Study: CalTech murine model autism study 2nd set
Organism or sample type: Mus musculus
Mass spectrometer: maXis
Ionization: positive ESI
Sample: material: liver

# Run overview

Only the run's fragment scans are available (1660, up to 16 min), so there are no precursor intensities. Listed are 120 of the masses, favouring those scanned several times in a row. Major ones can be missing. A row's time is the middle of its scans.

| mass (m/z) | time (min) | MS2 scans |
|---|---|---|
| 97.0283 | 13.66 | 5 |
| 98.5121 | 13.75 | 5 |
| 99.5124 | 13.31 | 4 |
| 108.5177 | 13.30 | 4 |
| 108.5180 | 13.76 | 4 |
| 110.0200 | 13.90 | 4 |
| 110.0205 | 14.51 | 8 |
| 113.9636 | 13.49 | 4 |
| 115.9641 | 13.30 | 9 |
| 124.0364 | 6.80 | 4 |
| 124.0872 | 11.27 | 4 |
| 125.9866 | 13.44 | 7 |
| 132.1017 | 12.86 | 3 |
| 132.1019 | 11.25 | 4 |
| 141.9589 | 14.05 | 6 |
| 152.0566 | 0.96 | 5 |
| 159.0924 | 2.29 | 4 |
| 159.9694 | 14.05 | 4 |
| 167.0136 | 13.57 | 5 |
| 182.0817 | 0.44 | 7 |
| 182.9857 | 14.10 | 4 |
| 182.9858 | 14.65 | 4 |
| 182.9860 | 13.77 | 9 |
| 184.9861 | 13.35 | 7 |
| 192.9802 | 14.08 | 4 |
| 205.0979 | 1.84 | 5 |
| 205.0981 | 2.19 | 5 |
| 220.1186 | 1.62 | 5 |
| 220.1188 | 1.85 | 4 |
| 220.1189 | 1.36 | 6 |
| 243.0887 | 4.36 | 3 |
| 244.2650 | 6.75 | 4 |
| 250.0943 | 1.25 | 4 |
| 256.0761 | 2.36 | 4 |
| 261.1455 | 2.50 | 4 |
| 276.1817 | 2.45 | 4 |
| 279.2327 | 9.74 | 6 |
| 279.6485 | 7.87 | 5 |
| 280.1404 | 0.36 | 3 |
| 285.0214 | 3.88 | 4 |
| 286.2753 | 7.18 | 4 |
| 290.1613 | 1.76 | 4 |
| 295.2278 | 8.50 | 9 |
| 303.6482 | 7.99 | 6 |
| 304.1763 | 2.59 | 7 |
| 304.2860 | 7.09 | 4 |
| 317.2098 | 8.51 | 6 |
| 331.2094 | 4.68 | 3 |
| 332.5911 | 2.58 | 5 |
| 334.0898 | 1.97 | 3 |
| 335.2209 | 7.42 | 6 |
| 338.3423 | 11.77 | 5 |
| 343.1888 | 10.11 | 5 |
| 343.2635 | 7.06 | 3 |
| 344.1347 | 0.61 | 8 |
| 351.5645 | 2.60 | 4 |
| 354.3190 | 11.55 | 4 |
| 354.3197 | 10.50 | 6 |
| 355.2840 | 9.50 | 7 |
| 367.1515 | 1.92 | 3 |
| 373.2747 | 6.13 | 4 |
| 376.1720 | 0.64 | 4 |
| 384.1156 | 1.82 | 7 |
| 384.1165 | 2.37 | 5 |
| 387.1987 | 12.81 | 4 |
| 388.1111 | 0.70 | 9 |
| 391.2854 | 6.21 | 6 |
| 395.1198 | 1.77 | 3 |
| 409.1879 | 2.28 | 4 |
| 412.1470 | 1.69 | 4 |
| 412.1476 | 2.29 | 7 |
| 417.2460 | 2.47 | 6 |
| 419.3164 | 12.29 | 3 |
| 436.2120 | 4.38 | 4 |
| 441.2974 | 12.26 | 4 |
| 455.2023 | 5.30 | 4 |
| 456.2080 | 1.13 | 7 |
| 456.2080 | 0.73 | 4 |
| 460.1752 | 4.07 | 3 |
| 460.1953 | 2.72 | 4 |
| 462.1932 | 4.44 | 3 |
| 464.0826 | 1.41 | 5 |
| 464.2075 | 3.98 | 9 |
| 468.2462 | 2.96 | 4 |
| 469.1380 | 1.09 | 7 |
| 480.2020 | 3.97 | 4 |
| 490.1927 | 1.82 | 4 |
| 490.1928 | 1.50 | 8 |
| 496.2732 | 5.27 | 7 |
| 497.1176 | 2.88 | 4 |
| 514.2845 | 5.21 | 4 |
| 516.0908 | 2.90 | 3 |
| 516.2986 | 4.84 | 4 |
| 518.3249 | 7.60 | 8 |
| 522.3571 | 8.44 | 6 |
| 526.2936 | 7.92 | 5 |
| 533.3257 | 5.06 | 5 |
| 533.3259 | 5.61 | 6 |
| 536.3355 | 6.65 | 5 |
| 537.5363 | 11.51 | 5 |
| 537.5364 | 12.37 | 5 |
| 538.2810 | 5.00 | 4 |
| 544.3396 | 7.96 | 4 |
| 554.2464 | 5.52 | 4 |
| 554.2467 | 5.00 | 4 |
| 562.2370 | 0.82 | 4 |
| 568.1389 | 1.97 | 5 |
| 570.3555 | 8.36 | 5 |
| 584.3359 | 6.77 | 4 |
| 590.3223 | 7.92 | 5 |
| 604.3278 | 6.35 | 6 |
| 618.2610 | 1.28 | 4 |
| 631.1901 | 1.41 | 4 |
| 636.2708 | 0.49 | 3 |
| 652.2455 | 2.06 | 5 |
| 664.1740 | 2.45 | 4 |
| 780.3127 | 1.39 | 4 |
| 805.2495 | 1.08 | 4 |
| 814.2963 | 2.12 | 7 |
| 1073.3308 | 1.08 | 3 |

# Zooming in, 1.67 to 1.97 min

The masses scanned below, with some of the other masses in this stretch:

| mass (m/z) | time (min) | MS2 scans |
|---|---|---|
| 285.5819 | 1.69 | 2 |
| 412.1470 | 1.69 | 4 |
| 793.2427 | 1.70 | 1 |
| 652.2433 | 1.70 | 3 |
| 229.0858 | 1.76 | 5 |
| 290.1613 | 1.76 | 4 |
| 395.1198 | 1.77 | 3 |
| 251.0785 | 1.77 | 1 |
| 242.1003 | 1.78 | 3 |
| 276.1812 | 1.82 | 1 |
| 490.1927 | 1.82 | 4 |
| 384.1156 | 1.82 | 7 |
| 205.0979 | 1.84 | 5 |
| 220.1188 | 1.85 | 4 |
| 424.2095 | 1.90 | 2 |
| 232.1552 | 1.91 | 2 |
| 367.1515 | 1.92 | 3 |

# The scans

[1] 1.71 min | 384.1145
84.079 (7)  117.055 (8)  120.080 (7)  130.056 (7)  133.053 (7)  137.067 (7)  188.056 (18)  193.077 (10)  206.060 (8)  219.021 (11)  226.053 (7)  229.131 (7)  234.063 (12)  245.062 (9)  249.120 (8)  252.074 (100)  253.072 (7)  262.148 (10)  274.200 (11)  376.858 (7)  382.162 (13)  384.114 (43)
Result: Neutral losses: C5H8O4 to 252.074. Fragment formulas: 193.077 C13H9N2+, 117.055 C5H9O3+. [M+H]+ of C14H17N5O8; best candidate, uncertain: S-N6-succinyladenosine, O=C(O)CC(Nc1ncnc2c1ncn2C1OC(CO)C(O)C1O)C(=O)O. Confidence 0.60.
Structure candidates for C14H17N5O8 [M+H]+, most likely first:
S-N6-succinyladenosine, O=C(O)CC(Nc1ncnc2c1ncn2C1OC(CO)C(O)C1O)C(=O)O (0.60)
something else (0.40)

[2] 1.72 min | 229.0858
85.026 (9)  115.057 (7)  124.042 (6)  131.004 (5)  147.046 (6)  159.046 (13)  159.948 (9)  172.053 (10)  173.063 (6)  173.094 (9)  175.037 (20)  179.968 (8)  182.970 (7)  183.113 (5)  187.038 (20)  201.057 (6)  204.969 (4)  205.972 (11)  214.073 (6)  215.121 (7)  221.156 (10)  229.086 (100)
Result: Ion C14H13O3+, likely [M+H]+ of C14H12O3; structure open.

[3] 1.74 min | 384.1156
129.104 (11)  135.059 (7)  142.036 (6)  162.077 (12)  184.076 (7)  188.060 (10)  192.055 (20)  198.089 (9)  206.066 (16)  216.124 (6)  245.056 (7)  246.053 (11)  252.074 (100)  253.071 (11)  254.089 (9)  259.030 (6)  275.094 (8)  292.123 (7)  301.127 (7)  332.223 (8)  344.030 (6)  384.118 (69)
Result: Neutral losses: C5H8O4 to 252.074. Peaks explained: 198.089 C8H12N3O3+, 129.104 C6H13N2O+. [M+H]+ of C14H17N5O8, probably S-N6-succinyladenosine, O=C(O)CC(Nc1ncnc2c1ncn2C1OC(CO)C(O)C1O)C(=O)O. Confidence 0.84.
Structure candidates for C14H17N5O8 [M+H]+, most likely first:
S-N6-succinyladenosine, O=C(O)CC(Nc1ncnc2c1ncn2C1OC(CO)C(O)C1O)C(=O)O (0.84)
something else (0.16)

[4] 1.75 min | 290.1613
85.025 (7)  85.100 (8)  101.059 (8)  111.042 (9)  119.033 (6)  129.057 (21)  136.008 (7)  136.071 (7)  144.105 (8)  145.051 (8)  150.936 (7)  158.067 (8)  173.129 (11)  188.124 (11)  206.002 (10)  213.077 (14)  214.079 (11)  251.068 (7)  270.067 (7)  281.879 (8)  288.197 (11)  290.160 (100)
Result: Neutral losses: C6H10O4 to 144.105. Best ion formula, uncertain: C13H24NO6+. A better scan would help confirm this.

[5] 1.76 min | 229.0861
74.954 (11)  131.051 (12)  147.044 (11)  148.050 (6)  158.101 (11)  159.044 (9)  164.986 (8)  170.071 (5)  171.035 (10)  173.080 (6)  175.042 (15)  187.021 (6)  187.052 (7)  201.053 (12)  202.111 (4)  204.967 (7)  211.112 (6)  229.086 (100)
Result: Fragments: 159.044 C10H7O2+, 147.044 C9H7O2+. Ion C14H13O3+, likely [M+H]+ of C14H12O3; structure open.

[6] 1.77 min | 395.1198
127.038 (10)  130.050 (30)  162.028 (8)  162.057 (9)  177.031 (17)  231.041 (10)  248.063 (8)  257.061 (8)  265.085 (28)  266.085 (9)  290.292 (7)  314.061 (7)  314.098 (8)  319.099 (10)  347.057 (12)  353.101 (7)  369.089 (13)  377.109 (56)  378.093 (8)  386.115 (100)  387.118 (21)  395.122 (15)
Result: Neutral losses: H2O to 377.109. Low-mass fragments fit 130.050 C5H8NO3+. No confident formula. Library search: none.

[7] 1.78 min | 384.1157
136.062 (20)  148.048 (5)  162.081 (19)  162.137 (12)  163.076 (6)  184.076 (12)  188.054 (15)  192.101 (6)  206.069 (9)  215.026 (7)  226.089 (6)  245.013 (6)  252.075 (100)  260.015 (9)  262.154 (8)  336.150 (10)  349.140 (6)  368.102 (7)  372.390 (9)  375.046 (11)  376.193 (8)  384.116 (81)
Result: Neutral losses: C5H8O4 to 252.075. Fragments: 206.069 C8H8N5O2+, 184.076 C12H10NO+. [M+H]+ of C14H17N5O8; best candidate, uncertain: S-N6-succinyladenosine, O=C(O)CC(Nc1ncnc2c1ncn2C1OC(CO)C(O)C1O)C(=O)O. Confidence 0.59.
Structure candidates for C14H17N5O8 [M+H]+, most likely first:
S-N6-succinyladenosine, O=C(O)CC(Nc1ncnc2c1ncn2C1OC(CO)C(O)C1O)C(=O)O (0.59)
something else (0.41)

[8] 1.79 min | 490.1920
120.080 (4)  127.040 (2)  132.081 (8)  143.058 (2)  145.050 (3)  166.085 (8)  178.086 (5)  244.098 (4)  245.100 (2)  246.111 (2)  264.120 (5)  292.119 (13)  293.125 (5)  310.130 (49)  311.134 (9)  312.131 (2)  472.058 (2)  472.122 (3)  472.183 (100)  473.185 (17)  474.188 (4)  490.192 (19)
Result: Assigned product ions: 472.183 C21H30NO11+, 310.130 C15H20NO6+, 292.119 C15H18NO5+. Ion C21H32NO12+, likely [M+H]+ of C21H31NO12; structure open. Confidence 0.99.

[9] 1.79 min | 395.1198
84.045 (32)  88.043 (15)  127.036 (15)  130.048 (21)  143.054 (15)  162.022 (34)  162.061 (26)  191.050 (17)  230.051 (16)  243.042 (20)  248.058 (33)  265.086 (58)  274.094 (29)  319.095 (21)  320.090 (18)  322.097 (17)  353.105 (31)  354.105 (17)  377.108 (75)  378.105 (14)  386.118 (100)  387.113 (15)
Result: Neutral losses: H2O to 377.108, C2H5NO2 to 320.090. Low-mass fragments fit 84.045 C4H6NO+. Often a marker: 84.045 (glutamate or glutamine fragment); isomers are possible. No confident formula. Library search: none.

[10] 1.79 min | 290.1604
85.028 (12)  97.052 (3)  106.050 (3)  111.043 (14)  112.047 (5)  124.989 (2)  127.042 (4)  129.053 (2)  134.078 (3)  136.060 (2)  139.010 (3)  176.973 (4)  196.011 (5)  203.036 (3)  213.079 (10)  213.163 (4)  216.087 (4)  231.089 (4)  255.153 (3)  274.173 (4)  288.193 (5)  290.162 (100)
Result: Assigned product ions: 216.087 C9H14NO5+, 136.060 C4H10NO4+, 106.050 C3H8NO3+, 85.028 C4H5O2+. Ion C13H24NO6+, likely [M+H]+ of C13H23NO6; structure open.

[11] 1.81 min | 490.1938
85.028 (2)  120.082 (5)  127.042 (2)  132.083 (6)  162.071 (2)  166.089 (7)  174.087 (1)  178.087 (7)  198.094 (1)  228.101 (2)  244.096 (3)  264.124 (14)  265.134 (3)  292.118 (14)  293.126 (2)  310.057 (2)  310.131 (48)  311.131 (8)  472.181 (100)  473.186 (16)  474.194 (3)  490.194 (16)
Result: Peaks explained: 472.181 C21H30NO11+, 310.131 C15H20NO6+, 292.118 C15H18NO5+. Ion C21H32NO12+, likely [M+H]+ of C21H31NO12; structure open. Confidence 0.99.

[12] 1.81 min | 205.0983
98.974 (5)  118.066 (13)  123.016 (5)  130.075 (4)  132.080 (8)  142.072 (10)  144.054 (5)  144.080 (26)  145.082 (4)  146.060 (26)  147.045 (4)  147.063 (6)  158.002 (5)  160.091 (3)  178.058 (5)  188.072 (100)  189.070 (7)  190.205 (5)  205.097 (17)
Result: Neutral losses: NH3 to 188.072. [M+H]+ of C11H12N2O2; best candidate, uncertain: Tryptophan, NC(Cc1c[nH]c2ccccc12)C(=O)O. A better scan would help confirm this. Confidence 0.69.
Structure candidates for C11H12N2O2 [M+H]+, most likely first:
Tryptophan, NC(Cc1c[nH]c2ccccc12)C(=O)O (0.69)
something else (0.31)

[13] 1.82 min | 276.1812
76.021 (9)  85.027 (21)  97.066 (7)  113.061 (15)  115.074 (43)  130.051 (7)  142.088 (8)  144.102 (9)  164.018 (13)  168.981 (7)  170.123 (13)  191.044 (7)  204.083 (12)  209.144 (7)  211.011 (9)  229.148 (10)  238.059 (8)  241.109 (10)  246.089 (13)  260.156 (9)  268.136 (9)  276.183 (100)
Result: Best ion formula, uncertain: C13H26NO5+. The call may need more than this one scan.

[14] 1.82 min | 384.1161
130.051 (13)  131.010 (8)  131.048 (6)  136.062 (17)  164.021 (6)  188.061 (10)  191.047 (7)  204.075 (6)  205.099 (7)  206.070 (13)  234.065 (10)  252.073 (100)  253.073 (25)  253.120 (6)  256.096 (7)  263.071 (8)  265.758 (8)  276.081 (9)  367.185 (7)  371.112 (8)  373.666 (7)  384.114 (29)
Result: Fragments: 253.120 C12H17N2O4+, 205.099 C11H13N2O2+, 131.010 C3H3N2O4+, 130.051 C5H8NO3+. [M+H]+ of C14H17N5O8: S-N6-succinyladenosine, O=C(O)CC(Nc1ncnc2c1ncn2C1OC(CO)C(O)C1O)C(=O)O. Confidence 0.93.
Structure candidates for C14H17N5O8 [M+H]+, most likely first:
S-N6-succinyladenosine, O=C(O)CC(Nc1ncnc2c1ncn2C1OC(CO)C(O)C1O)C(=O)O (0.93)
something else (0.07)

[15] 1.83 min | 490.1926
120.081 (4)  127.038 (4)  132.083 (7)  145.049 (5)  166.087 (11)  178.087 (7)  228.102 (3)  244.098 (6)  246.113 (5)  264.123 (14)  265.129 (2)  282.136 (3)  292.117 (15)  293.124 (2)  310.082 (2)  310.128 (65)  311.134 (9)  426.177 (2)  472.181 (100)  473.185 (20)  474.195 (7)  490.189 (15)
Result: Fragments: 472.181 C21H30NO11+, 310.128 C15H20NO6+, 292.117 C15H18NO5+, 264.123 C14H18NO4+. Ion C21H32NO12+, likely [M+H]+ of C21H31NO12; structure open. Confidence 0.99.

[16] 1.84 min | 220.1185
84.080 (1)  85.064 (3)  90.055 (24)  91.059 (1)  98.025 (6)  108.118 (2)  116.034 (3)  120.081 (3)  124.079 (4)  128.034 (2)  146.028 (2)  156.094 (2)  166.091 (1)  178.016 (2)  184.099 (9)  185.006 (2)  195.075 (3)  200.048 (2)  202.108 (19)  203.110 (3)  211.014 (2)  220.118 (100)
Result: Neutral losses: H2O to 202.108. [M+H]+ of C9H17NO5, probably pantothenic acid, CC(C)(CO)C(O)C(=O)NCCC(=O)O. Confidence 0.86. Likely class: Organooxygen compounds. A better scan would help confirm this.
Structure candidates for C9H17NO5 [M+H]+, most likely first:
pantothenic acid, CC(C)(CO)C(O)C(=O)NCCC(=O)O (0.86)
something else (0.14)

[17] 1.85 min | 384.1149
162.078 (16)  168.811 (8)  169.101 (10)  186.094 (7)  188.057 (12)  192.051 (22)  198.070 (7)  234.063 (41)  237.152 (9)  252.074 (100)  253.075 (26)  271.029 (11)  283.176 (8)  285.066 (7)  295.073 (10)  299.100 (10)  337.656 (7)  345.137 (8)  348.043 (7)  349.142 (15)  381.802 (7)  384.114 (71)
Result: Neutral losses: C5H8O4 to 252.074. Fragments: 253.075 C13H9N4O2+, 252.074 C9H10N5O4+. [M+H]+ of C14H17N5O8; best candidate, uncertain: S-N6-succinyladenosine, O=C(O)CC(Nc1ncnc2c1ncn2C1OC(CO)C(O)C1O)C(=O)O. Confidence 0.60.
Structure candidates for C14H17N5O8 [M+H]+, most likely first:
S-N6-succinyladenosine, O=C(O)CC(Nc1ncnc2c1ncn2C1OC(CO)C(O)C1O)C(=O)O (0.60)
something else (0.40)

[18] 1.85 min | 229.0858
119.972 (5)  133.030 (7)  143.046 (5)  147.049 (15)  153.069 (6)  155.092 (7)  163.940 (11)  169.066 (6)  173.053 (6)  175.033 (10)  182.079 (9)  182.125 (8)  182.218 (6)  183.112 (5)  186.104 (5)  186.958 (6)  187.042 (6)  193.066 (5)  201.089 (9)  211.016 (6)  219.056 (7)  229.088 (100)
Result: Neutral losses: 2 H2O to 193.066, C2H4O2 to 169.066. Peaks explained: 193.066 C14H9O+, 169.066 C12H9O+, 133.030 C8H5O2+. Best ion formula, uncertain: C14H13O3+.

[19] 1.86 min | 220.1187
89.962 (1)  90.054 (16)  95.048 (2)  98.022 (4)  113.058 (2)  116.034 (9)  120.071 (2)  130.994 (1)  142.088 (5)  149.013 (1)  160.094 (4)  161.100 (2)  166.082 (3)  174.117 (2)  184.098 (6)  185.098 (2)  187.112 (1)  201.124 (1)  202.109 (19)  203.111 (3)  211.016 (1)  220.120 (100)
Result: Neutral losses: H2O to 202.109, 2 H2O to 184.098. [M+H]+ of C9H17NO5; best candidate, uncertain: pantothenic acid, CC(C)(CO)C(O)C(=O)NCCC(=O)O. A better scan would help confirm this. Confidence 0.53.
Structure candidates for C9H17NO5 [M+H]+, most likely first:
pantothenic acid, CC(C)(CO)C(O)C(=O)NCCC(=O)O (0.53)
2-[(2,4-dihydroxy-3,3-dimethylbutanoyl)amino]propanoic acid, CC(NC(=O)C(O)C(C)(C)CO)C(=O)O (0.06)
4-[hydroxy(5-hydroxypentyl)amino]-4-oxobutanoic acid, O=C(O)CCC(=O)N(O)CCCCCO (0.05)
something else (0.36)

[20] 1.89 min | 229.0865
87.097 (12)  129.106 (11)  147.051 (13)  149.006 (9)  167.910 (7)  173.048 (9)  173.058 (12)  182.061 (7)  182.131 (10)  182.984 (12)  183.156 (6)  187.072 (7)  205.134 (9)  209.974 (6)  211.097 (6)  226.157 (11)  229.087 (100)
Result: Ion formula C14H13O3+; adduct and structure open. A better scan would help confirm this.

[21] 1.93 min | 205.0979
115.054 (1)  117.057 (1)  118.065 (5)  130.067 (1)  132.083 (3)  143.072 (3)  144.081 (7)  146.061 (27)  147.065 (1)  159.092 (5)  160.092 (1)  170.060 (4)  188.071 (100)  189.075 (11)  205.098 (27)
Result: Peaks explained: 188.071 C11H10NO2+, 170.060 C11H8NO+, 159.092 C10H11N2+, 146.061 C9H8NO+, 144.081 C10H10N+, 118.065 C8H8N+. [M+H]+ of Tryptophan (C11H12N2O2); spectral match. NC(Cc1c[nH]c2ccccc12)C(=O)O The isomer O=C(O)CNCc1c[nH]c2ccccc12 fits about as well.

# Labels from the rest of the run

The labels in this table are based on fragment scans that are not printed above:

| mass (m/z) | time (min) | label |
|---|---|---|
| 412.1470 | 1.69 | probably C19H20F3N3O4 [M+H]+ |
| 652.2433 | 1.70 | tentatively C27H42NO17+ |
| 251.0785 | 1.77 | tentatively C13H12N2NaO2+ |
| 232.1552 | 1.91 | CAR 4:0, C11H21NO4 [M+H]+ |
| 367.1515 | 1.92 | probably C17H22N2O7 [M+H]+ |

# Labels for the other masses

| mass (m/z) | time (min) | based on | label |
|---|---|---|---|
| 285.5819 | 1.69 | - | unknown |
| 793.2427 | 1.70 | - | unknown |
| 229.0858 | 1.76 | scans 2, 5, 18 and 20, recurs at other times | probably C14H12O3 [M+H]+ (perhaps background, or a peak's tail) |
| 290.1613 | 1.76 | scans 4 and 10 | probably C13H23NO6 [M+H]+ |
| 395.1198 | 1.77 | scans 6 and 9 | unknown |
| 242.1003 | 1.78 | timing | probably [M+Na]+ of the molecule that gives 220.1188 (likely pantothenic acid) |
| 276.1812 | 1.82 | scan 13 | tentatively C13H26NO5+ |
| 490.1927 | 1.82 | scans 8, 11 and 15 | probably C21H31NO12 [M+H]+ |
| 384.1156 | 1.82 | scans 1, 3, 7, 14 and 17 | likely S-N6-succinyladenosine, C14H17N5O8 [M+H]+ |
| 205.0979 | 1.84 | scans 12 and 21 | putatively Tryptophan or an isomer, C11H12N2O2 [M+H]+ |
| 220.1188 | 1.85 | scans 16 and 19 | likely pantothenic acid, C9H17NO5 [M+H]+ |
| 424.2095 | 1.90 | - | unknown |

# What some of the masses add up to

- At 1.85 min, 2 masses probably come from one molecule, likely pantothenic acid (C9H17NO5): 220.1188 [M+H]+ and 242.1003 [M+Na]+.